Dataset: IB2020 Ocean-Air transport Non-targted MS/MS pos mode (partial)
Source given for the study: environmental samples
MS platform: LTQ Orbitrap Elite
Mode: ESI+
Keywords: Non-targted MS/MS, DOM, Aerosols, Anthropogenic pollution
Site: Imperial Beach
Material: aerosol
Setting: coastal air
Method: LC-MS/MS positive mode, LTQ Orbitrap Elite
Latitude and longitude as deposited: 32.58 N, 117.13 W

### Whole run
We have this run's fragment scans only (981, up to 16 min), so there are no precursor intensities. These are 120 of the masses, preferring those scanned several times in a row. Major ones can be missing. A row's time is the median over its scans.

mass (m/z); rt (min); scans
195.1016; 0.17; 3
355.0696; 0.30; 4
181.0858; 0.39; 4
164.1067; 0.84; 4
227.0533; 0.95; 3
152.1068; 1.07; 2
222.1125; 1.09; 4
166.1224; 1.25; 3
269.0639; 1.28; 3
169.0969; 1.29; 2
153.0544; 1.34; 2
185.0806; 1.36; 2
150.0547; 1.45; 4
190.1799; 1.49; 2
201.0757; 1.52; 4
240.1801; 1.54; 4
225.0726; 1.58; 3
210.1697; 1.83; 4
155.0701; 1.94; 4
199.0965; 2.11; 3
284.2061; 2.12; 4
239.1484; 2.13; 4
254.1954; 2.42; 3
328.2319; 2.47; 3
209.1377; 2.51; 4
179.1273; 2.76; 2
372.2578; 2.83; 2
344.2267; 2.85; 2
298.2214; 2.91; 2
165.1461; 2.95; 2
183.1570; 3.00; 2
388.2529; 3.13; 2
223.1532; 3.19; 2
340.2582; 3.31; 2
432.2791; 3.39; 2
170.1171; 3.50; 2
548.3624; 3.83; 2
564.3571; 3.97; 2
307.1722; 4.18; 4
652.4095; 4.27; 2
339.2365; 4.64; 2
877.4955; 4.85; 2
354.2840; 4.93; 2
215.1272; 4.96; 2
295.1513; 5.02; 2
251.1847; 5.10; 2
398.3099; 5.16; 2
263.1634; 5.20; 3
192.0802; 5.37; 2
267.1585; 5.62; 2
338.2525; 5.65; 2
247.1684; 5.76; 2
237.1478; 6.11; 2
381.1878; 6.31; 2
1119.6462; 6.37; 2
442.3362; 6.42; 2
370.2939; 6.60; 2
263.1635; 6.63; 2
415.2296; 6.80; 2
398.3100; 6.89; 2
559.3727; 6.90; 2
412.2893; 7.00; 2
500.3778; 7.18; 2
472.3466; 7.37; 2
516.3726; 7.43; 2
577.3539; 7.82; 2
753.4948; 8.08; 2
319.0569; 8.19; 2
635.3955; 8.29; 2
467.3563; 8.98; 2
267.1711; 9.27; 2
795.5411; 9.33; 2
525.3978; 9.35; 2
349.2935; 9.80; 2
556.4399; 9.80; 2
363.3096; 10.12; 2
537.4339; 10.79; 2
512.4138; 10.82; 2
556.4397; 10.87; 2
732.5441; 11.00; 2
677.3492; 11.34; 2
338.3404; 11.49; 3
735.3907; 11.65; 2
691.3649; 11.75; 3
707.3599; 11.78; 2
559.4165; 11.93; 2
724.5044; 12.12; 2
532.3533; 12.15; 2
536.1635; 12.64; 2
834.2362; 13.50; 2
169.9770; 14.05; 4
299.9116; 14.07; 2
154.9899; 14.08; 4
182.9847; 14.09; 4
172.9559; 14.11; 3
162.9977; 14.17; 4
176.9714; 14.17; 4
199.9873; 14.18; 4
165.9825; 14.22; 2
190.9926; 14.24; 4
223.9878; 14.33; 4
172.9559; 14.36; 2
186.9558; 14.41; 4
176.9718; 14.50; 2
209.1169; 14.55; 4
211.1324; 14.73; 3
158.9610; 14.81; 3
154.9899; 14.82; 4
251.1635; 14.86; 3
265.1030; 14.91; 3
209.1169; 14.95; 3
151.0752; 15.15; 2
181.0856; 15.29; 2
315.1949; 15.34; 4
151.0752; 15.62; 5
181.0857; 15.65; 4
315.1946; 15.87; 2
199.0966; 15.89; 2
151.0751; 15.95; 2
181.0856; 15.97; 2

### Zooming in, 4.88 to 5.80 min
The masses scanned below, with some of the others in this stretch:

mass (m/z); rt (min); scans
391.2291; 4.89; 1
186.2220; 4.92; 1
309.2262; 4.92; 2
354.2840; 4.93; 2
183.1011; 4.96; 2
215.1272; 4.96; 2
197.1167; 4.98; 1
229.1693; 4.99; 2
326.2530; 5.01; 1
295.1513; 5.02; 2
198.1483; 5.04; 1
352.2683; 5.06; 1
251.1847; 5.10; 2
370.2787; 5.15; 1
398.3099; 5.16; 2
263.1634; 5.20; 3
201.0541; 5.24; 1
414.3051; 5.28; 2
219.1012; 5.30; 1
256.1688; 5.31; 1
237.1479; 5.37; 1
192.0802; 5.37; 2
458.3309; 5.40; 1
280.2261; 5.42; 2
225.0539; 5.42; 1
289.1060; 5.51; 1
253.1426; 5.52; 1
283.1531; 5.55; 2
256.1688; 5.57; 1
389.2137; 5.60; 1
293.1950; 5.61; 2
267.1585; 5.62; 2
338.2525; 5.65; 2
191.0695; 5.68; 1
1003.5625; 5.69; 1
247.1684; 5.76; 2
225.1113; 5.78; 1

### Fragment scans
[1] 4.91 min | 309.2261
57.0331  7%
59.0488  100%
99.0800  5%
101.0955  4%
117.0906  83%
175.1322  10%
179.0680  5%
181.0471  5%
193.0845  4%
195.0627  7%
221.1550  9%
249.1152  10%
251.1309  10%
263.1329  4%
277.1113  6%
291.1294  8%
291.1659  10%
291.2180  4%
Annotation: Ion C15H33O6+, likely [M+H]+ of C15H32O6; structure open. This scan alone may not settle the call.
Peak formulas, by exact mass: 57.0331 C3H5O+ | 59.0488 C3H7O+ | 99.0800 C6H11O+ | 117.0906 C6H13O2+ | 175.1322 C9H19O3+

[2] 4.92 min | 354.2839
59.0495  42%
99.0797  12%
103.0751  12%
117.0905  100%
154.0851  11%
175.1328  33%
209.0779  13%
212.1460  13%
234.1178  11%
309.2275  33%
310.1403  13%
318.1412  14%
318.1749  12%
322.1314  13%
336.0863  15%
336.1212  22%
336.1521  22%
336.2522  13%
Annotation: The ion is C17H40NO6+. This scan alone may not settle the call.

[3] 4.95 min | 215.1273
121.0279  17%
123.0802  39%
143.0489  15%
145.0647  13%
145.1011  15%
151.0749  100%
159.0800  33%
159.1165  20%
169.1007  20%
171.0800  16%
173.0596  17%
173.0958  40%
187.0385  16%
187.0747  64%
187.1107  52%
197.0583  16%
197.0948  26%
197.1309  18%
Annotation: Ion formula probably C11H19O4+. Another ion of the same compound would help confirm this.

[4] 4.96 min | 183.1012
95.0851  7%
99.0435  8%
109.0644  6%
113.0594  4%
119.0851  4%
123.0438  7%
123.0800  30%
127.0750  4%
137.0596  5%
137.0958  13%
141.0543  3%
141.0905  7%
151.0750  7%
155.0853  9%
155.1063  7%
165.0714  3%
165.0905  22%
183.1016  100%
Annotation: Ion C10H15O3+, likely [M+H]+ of C10H14O3; structure open.
Peak formulas, by exact mass: 95.0851 C7H11+ (C3H4O3 lost) | 99.0435 C5H7O2+ (C5H8O lost) | 109.0644 C7H9O+ (C3H6O2 lost) | 113.0594 C6H9O2+ (C4H6O lost) | 119.0851 C9H11+ (CH2O2 + H2O lost) | 123.0438 C7H7O2+ (C3H8O lost) | 123.0800 C8H11O+ (C2H4O2 lost) | 127.0750 C7H11O2+ (C3H4O lost) | 137.0596 C8H9O2+ (C2H6O lost) | 137.0958 C9H13O+ (CH2O2 lost) | 141.0543 C7H9O3+ (C3H6 lost) | 141.0905 C8H13O2+ (C2H2O lost) | 151.0750 C9H11O2+ (CH4O lost) | 155.1063 C9H15O2+ (CO lost) | 165.0905 C10H13O2+ (H2O lost) | 183.1016 C10H15O3+ precursor

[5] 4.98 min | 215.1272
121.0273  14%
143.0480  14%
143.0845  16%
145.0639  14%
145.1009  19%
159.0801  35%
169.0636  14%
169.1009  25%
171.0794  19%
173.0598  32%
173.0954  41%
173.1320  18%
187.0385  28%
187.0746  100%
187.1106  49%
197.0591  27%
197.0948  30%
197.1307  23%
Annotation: The ion is C11H19O4+. Another ion of the same compound would help confirm this.

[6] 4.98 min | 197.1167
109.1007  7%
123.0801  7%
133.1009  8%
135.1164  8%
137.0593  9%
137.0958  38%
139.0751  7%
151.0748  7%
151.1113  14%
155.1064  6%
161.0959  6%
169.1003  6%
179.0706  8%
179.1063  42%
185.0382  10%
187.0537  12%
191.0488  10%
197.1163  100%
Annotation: The ion is C11H17O3+.
Peak formulas, by exact mass: 109.1007 C8H13+ (C3H4O3 lost) | 123.0801 C8H11O+ (C3H6O2 lost) | 133.1009 C10H13+ (CH2O2 + H2O lost) | 135.1164 C10H15+ (CH2O3 lost) | 137.0593 C8H9O2+ (C3H8O lost) | 137.0958 C9H13O+ (C2H4O2 lost) | 139.0751 C8H11O2+ (C3H6O lost) | 151.0748 C9H11O2+ (C2H6O lost) | 151.1113 C10H15O+ (CH2O2 lost) | 155.1064 C9H15O2+ (C2H2O lost) | 161.0959 C11H13O+ (2 H2O lost) | 179.1063 C11H15O2+ (H2O lost) | 197.1163 C11H17O3+ precursor

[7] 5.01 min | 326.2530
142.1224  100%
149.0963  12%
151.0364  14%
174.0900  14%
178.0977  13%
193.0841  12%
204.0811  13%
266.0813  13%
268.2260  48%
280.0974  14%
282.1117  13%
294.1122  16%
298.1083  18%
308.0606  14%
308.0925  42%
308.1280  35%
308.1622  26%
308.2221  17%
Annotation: Ion formula probably C15H36NO6+. Another ion of the same compound would help confirm this.

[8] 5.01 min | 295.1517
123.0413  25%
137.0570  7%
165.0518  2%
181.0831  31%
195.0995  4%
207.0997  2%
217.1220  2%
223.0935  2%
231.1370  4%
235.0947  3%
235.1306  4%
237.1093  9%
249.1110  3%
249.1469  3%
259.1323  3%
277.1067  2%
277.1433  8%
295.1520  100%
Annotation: Ion formula probably C14H24NaO5+. This scan alone may not settle the call.
Peak formulas, by exact mass: 123.0413 C5H8NaO2+ | 137.0570 C6H10NaO2+ | 165.0518 C7H10NaO3+ | 181.0831 C8H14NaO3+ | 217.1220 C14H17O2+ | 223.0935 C10H16NaO4+ (C4H8O lost) | 237.1093 C11H18NaO4+ (C3H6O lost) | 295.1520 C14H24NaO5+ precursor

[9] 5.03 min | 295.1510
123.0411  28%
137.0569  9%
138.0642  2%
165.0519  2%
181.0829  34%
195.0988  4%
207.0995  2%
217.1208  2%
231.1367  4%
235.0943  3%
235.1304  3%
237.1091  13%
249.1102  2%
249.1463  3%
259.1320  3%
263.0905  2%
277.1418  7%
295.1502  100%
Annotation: Ion formula probably C14H24NaO5+.
Peak formulas, by exact mass: 123.0411 C5H8NaO2+ | 137.0569 C6H10NaO2+ | 165.0519 C7H10NaO3+ | 181.0829 C8H14NaO3+ | 195.0988 C9H16NaO3+ | 217.1208 C14H17O2+ | 235.1304 C12H20NaO3+ (C2H4O2 lost) | 237.1091 C11H18NaO4+ (C3H6O lost) | 295.1502 C14H24NaO5+ precursor

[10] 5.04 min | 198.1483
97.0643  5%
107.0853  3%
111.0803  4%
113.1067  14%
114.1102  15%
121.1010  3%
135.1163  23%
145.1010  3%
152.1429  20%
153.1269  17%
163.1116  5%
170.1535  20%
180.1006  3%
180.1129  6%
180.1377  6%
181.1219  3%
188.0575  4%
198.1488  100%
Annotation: The ion is C11H20NO2+.
Peak formulas, by exact mass: 97.0643 C6H9O+ | 107.0853 C8H11+ (C3H9NO2 lost) | 111.0803 C7H11O+ (C4H9NO lost) | 121.1010 C9H13+ (C2H7NO2 lost) | 135.1163 C10H15+ (CH5NO2 lost) | 145.1010 C11H13+ (2 H2O + NH3 lost) | 152.1429 C10H18N+ (CH2O2 lost) | 153.1269 C10H17O+ (CH3NO lost) | 163.1116 C11H15O+ (H2O + NH3 lost) | 170.1535 C10H20NO+ (CO lost) | 180.1129 C11H16O2+• | 180.1377 C11H18NO+ (H2O lost) | 181.1219 C11H17O2+ (NH3 lost) | 198.1488 C11H20NO2+ precursor

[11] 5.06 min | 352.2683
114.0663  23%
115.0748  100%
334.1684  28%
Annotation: Ion C17H38NO6+, likely [M+NH4]+ of C17H34O6; structure open. This scan alone may not settle the call.
Peak formulas, by exact mass: 115.0748 C6H11O2+

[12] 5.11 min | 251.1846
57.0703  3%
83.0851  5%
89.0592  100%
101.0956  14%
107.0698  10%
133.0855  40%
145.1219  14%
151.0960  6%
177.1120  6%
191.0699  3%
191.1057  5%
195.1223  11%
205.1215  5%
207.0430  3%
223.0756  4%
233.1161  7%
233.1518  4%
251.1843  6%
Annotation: Level 2: Tetraethyleneglycol monobutyl ether | C12H26O5 | [M+H]+ | CCCCOCCOCCOCCOCCO.
Peak formulas, by exact mass: 57.0703 C4H9+ | 83.0851 C6H11+ | 89.0592 C4H9O2+ | 101.0956 C6H13O+ | 107.0698 C4H11O3+ | 133.0855 C6H13O3+ | 145.1219 C8H17O2+ | 151.0960 C6H15O4+ | 177.1120 C8H17O4+ (C4H10O lost) | 195.1223 C8H19O5+ (C4H8 lost) | 251.1843 C12H27O5+ precursor

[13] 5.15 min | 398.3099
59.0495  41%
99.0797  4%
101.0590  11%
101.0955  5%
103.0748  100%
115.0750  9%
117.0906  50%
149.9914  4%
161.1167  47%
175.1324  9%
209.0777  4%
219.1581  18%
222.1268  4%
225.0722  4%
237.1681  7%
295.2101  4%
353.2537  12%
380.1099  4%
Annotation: Ion C19H44NO7+, likely [M+NH4]+ of C19H40O7; structure open. Class: Organooxygen compounds.
Peak formulas, by exact mass: 59.0495 C3H7O+ | 101.0590 C5H9O2+ | 101.0955 C6H13O+ | 103.0748 C5H11O2+ | 115.0750 C6H11O2+ | 117.0906 C6H13O2+ | 161.1167 C8H17O3+ | 175.1324 C9H19O3+ | 237.1681 C11H25O5+ | 295.2101 C14H31O6+

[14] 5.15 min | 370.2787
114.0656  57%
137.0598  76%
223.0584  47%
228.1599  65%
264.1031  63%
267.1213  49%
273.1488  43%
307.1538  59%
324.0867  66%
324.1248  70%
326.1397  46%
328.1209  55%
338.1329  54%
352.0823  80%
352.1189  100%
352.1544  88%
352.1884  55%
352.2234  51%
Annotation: Ion formula probably C17H40NO7+. Another ion of the same compound would help confirm this.

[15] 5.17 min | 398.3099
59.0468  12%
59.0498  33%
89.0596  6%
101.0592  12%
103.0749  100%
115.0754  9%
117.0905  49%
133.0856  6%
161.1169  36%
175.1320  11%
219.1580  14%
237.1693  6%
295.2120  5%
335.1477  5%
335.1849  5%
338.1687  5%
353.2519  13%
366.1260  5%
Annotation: Ion C19H44NO7+, likely [M+NH4]+ of C19H40O7; structure open. Class: Organooxygen compounds.
Peak formulas, by exact mass: 59.0498 C3H7O+ | 89.0596 C4H9O2+ | 101.0592 C5H9O2+ | 103.0749 C5H11O2+ | 115.0754 C6H11O2+ | 117.0905 C6H13O2+ | 133.0856 C6H13O3+ | 161.1169 C8H17O3+ | 175.1320 C9H19O3+ | 237.1693 C11H25O5+ | 353.2519 C17H37O7+ (C2H7N lost)

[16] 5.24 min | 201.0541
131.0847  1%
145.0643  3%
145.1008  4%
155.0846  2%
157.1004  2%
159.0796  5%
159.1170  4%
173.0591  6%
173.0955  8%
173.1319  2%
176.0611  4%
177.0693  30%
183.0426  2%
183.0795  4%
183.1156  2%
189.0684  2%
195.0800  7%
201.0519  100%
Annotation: Losses from the precursor: CO to 173.0591.

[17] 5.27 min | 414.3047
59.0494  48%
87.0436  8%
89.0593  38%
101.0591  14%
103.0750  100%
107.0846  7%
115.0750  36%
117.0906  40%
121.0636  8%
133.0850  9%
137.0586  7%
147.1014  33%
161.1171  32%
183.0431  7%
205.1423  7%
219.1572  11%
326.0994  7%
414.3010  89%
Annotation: Low-mass fragments fit 147.1014 C7H15O3+, 133.0850 C6H13O3+, 117.0906 C6H13O2+, 115.0750 C6H11O2+, 103.0750 C5H11O2+, 101.0591 C5H9O2+, 89.0593 C4H9O2+, 87.0436 C4H7O2+.

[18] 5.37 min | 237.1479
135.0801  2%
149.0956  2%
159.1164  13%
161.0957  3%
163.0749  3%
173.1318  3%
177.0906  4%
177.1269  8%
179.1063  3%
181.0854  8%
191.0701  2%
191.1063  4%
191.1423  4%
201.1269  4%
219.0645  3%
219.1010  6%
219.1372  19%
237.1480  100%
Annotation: Ion C14H21O3+, likely [M+H]+ of C14H20O3; structure open.
Peak formulas, by exact mass: 135.0801 C9H11O+ | 149.0956 C10H13O+ (C4H8O2 lost) | 159.1164 C12H15+ (C2H6O3 lost) | 161.0957 C11H13O+ (C3H8O2 lost) | 163.0749 C10H11O2+ (C4H10O lost) | 173.1318 C13H17+ (CH2O2 + H2O lost) | 177.0906 C11H13O2+ (C3H8O lost) | 177.1269 C12H17O+ (C2H4O2 lost) | 179.1063 C11H15O2+ (C3H6O lost) | 181.0854 C10H13O3+ (C4H8 lost) | 191.1063 C12H15O2+ (C2H6O lost) | 191.1423 C13H19O+ (CH2O2 lost) | 201.1269 C14H17O+ (2 H2O lost) | 219.1372 C14H19O2+ (H2O lost) | 237.1480 C14H21O3+ precursor

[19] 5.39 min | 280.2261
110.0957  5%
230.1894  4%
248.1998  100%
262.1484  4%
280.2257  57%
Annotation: Ion C17H30NO2+, likely [M+H]+ of C17H29NO2; structure open.
Peak formulas, by exact mass: 110.0957 C7H12N+ | 248.1998 C16H26NO+ (CH4O lost) | 280.2257 C17H30NO2+ precursor

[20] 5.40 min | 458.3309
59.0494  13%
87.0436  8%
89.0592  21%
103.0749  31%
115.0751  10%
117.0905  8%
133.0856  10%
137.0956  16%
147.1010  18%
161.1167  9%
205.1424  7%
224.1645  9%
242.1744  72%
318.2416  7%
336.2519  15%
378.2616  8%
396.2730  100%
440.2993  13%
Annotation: Ion formula probably C21H48NO9+. Class: Organooxygen compounds. This scan alone may not settle the call.
Peak formulas, by exact mass: 59.0494 C3H7O+ | 87.0436 C4H7O2+ | 89.0592 C4H9O2+ | 103.0749 C5H11O2+ | 115.0751 C6H11O2+ | 117.0905 C6H13O2+ | 133.0856 C6H13O3+ | 137.0956 C9H13O+ | 147.1010 C7H15O3+ | 161.1167 C8H17O3+ | 205.1424 C10H21O4+ | 224.1645 C13H22NO2+ | 242.1744 C13H24NO3+

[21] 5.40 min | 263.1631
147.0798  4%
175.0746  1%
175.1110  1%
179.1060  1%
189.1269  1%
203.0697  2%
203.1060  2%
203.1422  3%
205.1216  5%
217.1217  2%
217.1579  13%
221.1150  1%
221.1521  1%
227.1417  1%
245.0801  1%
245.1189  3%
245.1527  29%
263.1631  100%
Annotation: Ion C16H23O3+, likely [M+H]+ of C16H22O3; structure open.
Peak formulas, by exact mass: 147.0798 C10H11O+ | 175.0746 C11H11O2+ (C5H12O lost) | 189.1269 C13H17O+ (C3H6O2 lost) | 203.1060 C13H15O2+ (C3H8O lost) | 203.1422 C14H19O+ (C2H4O2 lost) | 205.1216 C13H17O2+ (C3H6O lost) | 217.1217 C14H17O2+ (C2H6O lost) | 217.1579 C15H21O+ (CH2O2 lost) | 221.1521 C14H21O2+ (C2H2O lost) | 245.1527 C16H21O2+ (H2O lost) | 263.1631 C16H23O3+ precursor

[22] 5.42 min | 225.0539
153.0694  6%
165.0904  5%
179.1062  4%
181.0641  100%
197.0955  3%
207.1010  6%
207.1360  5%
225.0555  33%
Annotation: Tentatively Diphenic acid, O=C(O)c1ccccc1-c1ccccc1C(=O)O (C14H10O4, [M+H-H2O]+).
Peak formulas, by exact mass: 153.0694 C12H9+ (C2O3 lost) | 181.0641 C13H9O+ (CO2 lost) | 225.0555 C14H9O3+ precursor
Ranked candidates: 0.59 Diphenic acid, O=C(O)c1ccccc1-c1ccccc1C(=O)O as [M+H-H2O]+ | 0.04 benzo[d][2]benzoxepine-5,7-dione, O=c1oc(=O)c2ccccc2c2ccccc12 as [M+H]+ | 0.37 not listed

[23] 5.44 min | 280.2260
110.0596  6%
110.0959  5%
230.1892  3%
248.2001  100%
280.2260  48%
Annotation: Ion C17H30NO2+, likely [M+H]+ of C17H29NO2; structure open.
Peak formulas, by exact mass: 110.0596 C6H8NO+ | 110.0959 C7H12N+ | 248.2001 C16H26NO+ (CH4O lost) | 280.2260 C17H30NO2+ precursor

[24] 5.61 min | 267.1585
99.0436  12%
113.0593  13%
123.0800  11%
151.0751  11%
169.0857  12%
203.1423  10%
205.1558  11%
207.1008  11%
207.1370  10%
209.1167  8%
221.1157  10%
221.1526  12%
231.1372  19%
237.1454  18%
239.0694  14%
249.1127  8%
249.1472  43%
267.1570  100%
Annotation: Ion C15H23O4+, likely [M+H]+ of C15H22O4; structure open.
Peak formulas, by exact mass: 99.0436 C5H7O2+ | 113.0593 C6H9O2+ | 123.0800 C8H11O+ | 151.0751 C9H11O2+ | 169.0857 C9H13O3+ (C6H10O lost) | 203.1423 C14H19O+ (CH2O2 + H2O lost) | 207.1008 C12H15O3+ (C3H8O lost) | 207.1370 C13H19O2+ (C2H4O2 lost) | 209.1167 C12H17O3+ (C3H6O lost) | 221.1157 C13H17O3+ (C2H6O lost) | 221.1526 C14H21O2+ (CH2O2 lost) | 231.1372 C15H19O2+ (2 H2O lost) | 249.1472 C15H21O3+ (H2O lost) | 267.1570 C15H23O4+ precursor
Ranked candidates for C15H22O4 [M+H]+: 0.21 CC1=COC2OC3(C)CCC4C(C)CCC1C24OO3 | 0.03 Deoxyartemisinin, CC1CCC2C(C)C(=O)OC3OC4(C)CCC1C32O4 | 0.76 not listed

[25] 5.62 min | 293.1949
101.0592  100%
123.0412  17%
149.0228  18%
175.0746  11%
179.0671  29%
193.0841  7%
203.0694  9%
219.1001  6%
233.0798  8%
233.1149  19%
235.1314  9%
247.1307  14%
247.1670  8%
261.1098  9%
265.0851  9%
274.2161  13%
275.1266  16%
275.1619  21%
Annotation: The ion is C14H29O6+.

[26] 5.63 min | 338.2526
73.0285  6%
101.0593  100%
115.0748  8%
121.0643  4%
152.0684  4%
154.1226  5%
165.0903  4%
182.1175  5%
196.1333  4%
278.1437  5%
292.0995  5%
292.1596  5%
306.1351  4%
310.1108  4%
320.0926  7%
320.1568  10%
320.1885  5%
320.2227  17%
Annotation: Ion formula probably C16H36NO6+. Another ion of the same compound would help confirm this.
Peak formulas, by exact mass: 73.0285 C3H5O2+ | 101.0593 C5H9O2+ | 115.0748 C6H11O2+ | 154.1226 C9H16NO+ | 165.0903 C10H13O2+ | 182.1175 C10H16NO2+

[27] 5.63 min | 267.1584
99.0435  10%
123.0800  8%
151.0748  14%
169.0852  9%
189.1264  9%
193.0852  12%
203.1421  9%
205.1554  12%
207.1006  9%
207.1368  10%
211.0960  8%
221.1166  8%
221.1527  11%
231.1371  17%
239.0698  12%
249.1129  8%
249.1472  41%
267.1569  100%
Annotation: The ion is C15H23O4+.
Peak formulas, by exact mass: 99.0435 C5H7O2+ | 123.0800 C8H11O+ | 151.0748 C9H11O2+ | 169.0852 C9H13O3+ (C6H10O lost) | 189.1264 C13H17O+ (C2H6O3 lost) | 193.0852 C11H13O3+ (C4H10O lost) | 203.1421 C14H19O+ (CH2O2 + H2O lost) | 207.1006 C12H15O3+ (C3H8O lost) | 207.1368 C13H19O2+ (C2H4O2 lost) | 211.0960 C11H15O4+ (C4H8 lost) | 221.1166 C13H17O3+ (C2H6O lost) | 221.1527 C14H21O2+ (CH2O2 lost) | 231.1371 C15H19O2+ (2 H2O lost) | 249.1472 C15H21O3+ (H2O lost) | 267.1569 C15H23O4+ precursor

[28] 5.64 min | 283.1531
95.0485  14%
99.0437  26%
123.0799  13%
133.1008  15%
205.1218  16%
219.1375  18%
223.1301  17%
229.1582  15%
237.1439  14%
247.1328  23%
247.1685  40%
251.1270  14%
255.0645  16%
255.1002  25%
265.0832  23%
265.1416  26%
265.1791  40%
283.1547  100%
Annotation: Ion C15H23O5+, likely [M+H]+ of C15H22O5; structure open.
Peak formulas, by exact mass: 95.0485 C6H7O+ | 99.0437 C5H7O2+ | 123.0799 C8H11O+ | 133.1008 C10H13+ | 205.1218 C13H17O2+ (C2H6O3 lost) | 219.1375 C14H19O2+ (CH2O2 + H2O lost) | 247.1328 C15H19O3+ (2 H2O lost) | 251.1270 C14H19O4+ (CH4O lost) | 265.1416 C15H21O4+ (H2O lost) | 283.1547 C15H23O5+ precursor

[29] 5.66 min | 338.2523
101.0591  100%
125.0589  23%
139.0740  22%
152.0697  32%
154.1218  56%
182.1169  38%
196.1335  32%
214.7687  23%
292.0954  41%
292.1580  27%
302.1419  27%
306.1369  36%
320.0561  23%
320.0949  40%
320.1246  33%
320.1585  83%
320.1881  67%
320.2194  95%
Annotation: Ion formula probably C16H36NO6+. Another ion of the same compound would help confirm this.

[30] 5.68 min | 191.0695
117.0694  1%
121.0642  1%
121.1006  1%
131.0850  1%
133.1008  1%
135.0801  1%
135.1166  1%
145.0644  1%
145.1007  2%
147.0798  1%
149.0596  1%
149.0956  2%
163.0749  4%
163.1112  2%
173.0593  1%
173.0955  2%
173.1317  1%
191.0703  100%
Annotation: Ion formula probably C11H11O3+.

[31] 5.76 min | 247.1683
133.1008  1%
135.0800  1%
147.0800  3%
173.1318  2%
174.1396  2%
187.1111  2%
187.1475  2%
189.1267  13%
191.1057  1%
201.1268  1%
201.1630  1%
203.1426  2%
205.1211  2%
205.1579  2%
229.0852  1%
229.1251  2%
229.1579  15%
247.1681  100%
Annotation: The ion is C16H23O2+.
Peak formulas, by exact mass: 133.1008 C10H13+ | 135.0800 C9H11O+ | 147.0800 C10H11O+ | 173.1318 C13H17+ (C3H6O2 lost) | 174.1396 C13H18+• | 187.1111 C13H15O+ (C3H8O lost) | 187.1475 C14H19+ (C2H4O2 lost) | 189.1267 C13H17O+ (C3H6O lost) | 191.1057 C12H15O2+ (C4H8 lost) | 201.1268 C14H17O+ (C2H6O lost) | 201.1630 C15H21+ (CH2O2 lost) | 203.1426 C14H19O+ (C2H4O lost) | 205.1211 C13H17O2+ (C3H6 lost) | 205.1579 C14H21O+ (C2H2O lost) | 229.1579 C16H21O+ (H2O lost) | 247.1681 C16H23O2+ precursor

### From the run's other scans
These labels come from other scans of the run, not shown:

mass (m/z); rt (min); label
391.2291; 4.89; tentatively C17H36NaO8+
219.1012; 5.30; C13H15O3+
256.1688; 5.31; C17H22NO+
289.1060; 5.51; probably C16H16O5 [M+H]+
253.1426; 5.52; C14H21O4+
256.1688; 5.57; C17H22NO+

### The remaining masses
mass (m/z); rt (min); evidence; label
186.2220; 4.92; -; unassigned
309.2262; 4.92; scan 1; probably C15H32O6 [M+H]+
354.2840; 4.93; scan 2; probably C17H40NO6+
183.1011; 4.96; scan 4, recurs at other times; probably C10H14O3 [M+H]+ (perhaps background, or a peak's tail)
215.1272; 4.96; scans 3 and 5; tentatively C11H19O4+
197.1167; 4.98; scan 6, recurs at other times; C11H17O3+ (perhaps background, or a peak's tail)
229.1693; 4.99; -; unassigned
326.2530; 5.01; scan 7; tentatively C15H36NO6+
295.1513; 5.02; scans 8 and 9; tentatively C14H24NaO5+
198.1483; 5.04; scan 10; C11H20NO2+
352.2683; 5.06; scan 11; probably C17H34O6 [M+NH4]+
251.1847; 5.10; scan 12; putatively Tetraethyleneglycol monobutyl ether, C12H26O5 [M+H]+, usually a lab contaminant
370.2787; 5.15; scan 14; tentatively C17H40NO7+
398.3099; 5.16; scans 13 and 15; probably C19H40O7 [M+NH4]+
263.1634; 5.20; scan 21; probably C16H22O3 [M+H]+
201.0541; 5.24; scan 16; unassigned
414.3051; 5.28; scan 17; unassigned
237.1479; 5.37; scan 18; probably C14H20O3 [M+H]+
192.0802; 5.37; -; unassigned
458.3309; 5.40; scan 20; tentatively C21H48NO9+
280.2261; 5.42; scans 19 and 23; probably C17H29NO2 [M+H]+
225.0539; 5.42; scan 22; tentatively Diphenic acid, C14H10O4 [M+H-H2O]+
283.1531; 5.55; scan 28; probably C15H22O5 [M+H]+
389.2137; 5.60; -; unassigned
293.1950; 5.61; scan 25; probably C14H29O6+
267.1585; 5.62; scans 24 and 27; probably C15H22O4 [M+H]+
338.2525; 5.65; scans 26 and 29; tentatively C16H36NO6+
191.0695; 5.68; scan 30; tentatively C11H11O3+
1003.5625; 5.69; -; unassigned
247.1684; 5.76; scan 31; C16H23O2+
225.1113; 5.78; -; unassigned